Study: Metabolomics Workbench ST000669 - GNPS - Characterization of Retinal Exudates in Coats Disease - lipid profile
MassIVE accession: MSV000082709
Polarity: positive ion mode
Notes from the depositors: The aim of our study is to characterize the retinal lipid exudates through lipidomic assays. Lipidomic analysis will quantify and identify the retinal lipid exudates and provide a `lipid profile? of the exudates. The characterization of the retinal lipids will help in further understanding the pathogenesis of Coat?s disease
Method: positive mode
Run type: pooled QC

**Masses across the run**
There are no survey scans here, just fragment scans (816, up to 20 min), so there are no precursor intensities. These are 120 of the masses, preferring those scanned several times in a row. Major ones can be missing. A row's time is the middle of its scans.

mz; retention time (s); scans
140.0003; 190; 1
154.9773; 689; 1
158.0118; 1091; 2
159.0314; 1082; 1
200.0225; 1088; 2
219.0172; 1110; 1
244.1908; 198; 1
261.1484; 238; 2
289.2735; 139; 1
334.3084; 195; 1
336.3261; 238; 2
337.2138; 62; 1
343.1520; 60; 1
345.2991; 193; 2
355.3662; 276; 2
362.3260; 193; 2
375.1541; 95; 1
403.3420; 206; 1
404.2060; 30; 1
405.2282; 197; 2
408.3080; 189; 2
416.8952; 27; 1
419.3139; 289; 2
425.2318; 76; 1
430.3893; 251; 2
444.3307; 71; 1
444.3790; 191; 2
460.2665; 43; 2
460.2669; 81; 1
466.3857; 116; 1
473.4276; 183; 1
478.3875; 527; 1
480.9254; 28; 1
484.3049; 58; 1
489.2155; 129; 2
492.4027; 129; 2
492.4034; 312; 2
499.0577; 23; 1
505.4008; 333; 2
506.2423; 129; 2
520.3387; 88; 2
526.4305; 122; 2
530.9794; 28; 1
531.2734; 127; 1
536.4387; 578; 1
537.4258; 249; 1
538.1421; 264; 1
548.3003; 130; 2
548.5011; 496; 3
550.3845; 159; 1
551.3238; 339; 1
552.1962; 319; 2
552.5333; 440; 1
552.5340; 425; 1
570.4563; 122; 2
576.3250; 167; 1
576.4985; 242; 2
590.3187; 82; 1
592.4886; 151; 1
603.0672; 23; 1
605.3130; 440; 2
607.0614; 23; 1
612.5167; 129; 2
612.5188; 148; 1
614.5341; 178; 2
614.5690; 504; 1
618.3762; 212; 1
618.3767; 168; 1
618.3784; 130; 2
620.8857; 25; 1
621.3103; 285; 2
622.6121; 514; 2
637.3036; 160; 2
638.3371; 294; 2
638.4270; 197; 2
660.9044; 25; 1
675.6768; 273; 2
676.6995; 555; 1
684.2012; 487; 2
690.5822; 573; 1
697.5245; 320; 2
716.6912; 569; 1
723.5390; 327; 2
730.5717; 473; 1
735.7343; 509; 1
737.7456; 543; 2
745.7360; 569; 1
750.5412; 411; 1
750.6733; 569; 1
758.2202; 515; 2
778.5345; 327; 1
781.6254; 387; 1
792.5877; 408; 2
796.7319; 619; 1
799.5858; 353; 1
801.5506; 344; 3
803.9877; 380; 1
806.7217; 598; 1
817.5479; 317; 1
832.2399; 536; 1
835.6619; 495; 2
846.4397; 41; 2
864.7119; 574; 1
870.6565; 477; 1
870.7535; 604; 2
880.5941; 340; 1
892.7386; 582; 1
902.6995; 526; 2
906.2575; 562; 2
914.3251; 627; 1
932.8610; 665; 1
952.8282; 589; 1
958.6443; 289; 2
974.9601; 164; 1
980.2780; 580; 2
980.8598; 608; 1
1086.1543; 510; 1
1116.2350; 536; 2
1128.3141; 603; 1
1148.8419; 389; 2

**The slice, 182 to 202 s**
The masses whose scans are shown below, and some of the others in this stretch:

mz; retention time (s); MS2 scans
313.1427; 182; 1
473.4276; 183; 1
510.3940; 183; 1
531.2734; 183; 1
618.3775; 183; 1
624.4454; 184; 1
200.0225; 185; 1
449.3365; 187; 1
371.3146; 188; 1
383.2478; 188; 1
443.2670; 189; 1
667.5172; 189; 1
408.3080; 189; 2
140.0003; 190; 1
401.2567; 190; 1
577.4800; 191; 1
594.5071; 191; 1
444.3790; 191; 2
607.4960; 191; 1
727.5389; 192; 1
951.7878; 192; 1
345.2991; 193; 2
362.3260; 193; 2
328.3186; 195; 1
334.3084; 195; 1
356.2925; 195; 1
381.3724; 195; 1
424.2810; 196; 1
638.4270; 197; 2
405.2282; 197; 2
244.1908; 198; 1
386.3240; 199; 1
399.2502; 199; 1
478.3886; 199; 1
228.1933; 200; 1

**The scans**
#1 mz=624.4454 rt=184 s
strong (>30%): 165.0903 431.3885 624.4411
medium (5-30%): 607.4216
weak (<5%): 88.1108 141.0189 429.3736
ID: Neutral losses: NH3 to 607.4216. Formula candidates: C35H62NO8+ 0.82. Top candidate: [M+NH4]+ of C35H58O8. Assuming C35H62NO8+: fragments: 607.4216 C35H59O8+, 431.3885 C29H51O2+, 165.0903 C10H13O2+.

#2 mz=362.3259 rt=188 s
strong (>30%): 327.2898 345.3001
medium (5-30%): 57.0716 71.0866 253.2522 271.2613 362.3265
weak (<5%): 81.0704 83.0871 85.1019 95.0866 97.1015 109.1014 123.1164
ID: Probably MG 17:0, C20H40O4, as [M+NH4]+.
Annotated peaks:
71.0866 = C5H11+
95.0866 = C7H11+
253.2522 = C17H33O+
327.2898 = C20H39O3+ (H2O + NH3 lost)
345.3001 = C20H41O4+ (NH3 lost)
362.3265 = C20H44NO4+ precursor

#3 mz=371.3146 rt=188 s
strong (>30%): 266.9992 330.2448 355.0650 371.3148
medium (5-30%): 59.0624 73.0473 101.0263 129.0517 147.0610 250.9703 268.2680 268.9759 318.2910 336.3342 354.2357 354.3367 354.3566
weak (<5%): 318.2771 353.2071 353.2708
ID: Ion formula probably C22H43O4+. This spectrum alone may not be enough to confirm it. Some main peaks are unassigned, so the spectrum may be mixed.

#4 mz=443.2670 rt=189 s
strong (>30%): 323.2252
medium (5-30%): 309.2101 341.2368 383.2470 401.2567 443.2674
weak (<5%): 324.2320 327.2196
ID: Neutral losses: C2H4O2 to 383.2470. Formula candidates: C29H35N2O2+ 0.16.

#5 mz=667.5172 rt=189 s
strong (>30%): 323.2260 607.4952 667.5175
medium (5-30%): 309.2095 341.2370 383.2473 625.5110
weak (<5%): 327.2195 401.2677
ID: Neutral losses: C2H4O2 to 607.4952. Formula candidates: C45H67N2O2+ 0.10.

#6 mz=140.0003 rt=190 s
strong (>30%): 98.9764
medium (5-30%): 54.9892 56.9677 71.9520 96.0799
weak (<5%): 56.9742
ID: Likely inorganic or metal-containing ion.

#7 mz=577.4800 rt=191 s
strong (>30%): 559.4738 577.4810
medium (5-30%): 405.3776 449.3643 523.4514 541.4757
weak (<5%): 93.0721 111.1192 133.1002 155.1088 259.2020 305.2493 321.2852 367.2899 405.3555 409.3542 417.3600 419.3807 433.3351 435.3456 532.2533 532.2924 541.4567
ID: Ion formula probably C36H65O5+.
Annotated peaks:
305.2493 = C20H33O2+
405.3555 = C23H49O5+
417.3600 = C24H49O5+
435.3456 = C27H47O4+
449.3643 = C28H49O4+
523.4514 = C36H59O2+ (3 H2O lost)
559.4738 = C36H63O4+ (H2O lost)
577.4810 = C36H65O5+ precursor

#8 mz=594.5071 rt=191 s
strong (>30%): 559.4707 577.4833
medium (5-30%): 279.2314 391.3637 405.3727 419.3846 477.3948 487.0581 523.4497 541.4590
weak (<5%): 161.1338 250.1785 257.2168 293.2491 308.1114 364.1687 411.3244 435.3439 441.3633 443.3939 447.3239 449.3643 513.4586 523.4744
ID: Ion C36H68NO5+, likely [M+NH4]+ of C36H64O5; structure open.
Annotated peaks:
279.2314 = C18H31O2+
405.3727 = C27H49O2+
477.3948 = C30H53O4+
523.4497 = C36H59O2+
541.4590 = C36H61O3+ (2 H2O + NH3 lost)
559.4707 = C36H63O4+ (H2O + NH3 lost)
577.4833 = C36H65O5+ (NH3 lost)

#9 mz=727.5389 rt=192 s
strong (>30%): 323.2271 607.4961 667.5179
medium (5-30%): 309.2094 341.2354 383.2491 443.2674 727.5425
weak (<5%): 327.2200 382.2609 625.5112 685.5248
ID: Neutral losses: C2H4O2 to 667.5179. Formula candidates: C40H76N2O7P+ 0.13.

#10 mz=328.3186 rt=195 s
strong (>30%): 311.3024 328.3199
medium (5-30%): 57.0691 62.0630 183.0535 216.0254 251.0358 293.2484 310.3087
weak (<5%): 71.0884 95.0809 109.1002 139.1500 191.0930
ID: Ion formula probably C20H42NO2+.

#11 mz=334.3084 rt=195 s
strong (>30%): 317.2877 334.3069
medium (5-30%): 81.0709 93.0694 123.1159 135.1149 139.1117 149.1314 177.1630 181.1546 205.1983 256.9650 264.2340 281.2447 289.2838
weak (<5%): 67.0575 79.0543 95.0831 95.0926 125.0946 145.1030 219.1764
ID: Low-mass fragments fit 93.0694 C7H9+, 81.0709 C6H9+.

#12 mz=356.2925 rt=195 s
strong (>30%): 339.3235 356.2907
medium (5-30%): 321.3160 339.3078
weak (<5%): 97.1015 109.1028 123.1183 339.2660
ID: Ion formula probably C22H39NNaO+. This ion alone may not settle the call.

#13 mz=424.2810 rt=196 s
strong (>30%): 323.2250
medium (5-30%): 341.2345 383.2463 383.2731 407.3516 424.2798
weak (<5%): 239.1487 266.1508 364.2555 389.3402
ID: Formula candidates: C27H38NO3+ 0.10.

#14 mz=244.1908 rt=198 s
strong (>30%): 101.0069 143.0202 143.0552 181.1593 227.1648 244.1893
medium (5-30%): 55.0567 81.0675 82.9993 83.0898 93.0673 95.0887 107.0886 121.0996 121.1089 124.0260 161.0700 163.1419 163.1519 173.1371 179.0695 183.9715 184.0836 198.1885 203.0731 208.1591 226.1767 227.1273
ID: Composition C13H26NO3+; not identified further. Some main peaks are unassigned, so the spectrum may be mixed.

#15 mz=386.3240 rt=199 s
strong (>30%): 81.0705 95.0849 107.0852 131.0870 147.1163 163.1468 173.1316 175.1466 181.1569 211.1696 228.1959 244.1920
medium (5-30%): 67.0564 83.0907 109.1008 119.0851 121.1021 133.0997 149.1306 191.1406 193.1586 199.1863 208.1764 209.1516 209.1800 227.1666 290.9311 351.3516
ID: Low-mass fragments fit 121.1021 C9H13+, 119.0851 C9H11+, 109.1008 C8H13+, 107.0852 C8H11+, 81.0705 C6H9+. Formula candidates: C22H44NO4+ 0.41.

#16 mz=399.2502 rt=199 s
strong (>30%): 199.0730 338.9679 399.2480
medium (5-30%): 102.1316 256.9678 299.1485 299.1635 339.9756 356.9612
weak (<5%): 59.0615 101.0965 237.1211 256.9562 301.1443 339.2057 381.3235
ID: Ion formula probably C18H40O7P+.

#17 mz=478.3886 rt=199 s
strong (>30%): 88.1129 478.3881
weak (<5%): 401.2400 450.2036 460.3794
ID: Low-mass fragments fit 88.1129 C5H14N+. Formula candidates: C29H52NO4+ 0.95. Top candidate: [M+H]+ of C29H51NO4.

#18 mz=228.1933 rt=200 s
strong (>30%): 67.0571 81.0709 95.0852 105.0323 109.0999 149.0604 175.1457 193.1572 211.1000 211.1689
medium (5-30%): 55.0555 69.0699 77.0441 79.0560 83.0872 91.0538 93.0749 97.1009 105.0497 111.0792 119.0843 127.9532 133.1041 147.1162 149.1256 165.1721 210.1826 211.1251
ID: Neutral losses: H2O to 210.1826, H2O + NH3 to 193.1572.

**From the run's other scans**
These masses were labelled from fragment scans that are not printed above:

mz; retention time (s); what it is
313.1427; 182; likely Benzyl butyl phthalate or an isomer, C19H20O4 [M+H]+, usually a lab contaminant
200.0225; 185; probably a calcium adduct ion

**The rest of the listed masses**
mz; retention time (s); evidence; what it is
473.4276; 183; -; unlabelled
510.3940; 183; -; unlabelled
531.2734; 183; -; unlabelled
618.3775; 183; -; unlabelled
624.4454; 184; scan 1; unlabelled
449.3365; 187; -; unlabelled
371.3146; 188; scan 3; tentatively C22H43O4+ (the spectrum may be mixed)
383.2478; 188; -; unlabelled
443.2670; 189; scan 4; unlabelled
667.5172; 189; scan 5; unlabelled
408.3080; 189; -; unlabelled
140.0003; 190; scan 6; probably an inorganic or metal-containing ion
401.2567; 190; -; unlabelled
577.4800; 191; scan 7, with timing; probably [M+H]+ of the molecule that gives 594.5071 (C36H64O5)
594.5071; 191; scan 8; probably C36H64O5 [M+NH4]+
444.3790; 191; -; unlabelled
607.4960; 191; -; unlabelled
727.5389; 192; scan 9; unlabelled
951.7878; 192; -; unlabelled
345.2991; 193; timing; probably [M+H]+ of the molecule that gives 362.3260 (likely MG 17:0)
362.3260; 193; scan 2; likely MG 17:0, C20H40O4 [M+NH4]+
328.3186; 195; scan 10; tentatively C20H42NO2+
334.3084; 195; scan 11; unlabelled
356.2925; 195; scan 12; tentatively C22H39NNaO+
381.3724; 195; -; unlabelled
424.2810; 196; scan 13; unlabelled
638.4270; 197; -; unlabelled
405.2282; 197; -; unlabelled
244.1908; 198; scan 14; probably C13H26NO3+ (the spectrum may be mixed)
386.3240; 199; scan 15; unlabelled
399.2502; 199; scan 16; tentatively C18H40O7P+
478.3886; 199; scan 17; unlabelled
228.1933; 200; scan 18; unlabelled

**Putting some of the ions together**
- At 191 s, 2 masses probably come from one molecule, C36H64O5: 594.5071 [M+NH4]+ and 577.4800 [M+H]+.
- At 193 s, 2 masses probably come from one molecule, likely MG 17:0 (C20H40O4): 362.3260 [M+NH4]+ and 345.2991 [M+H]+.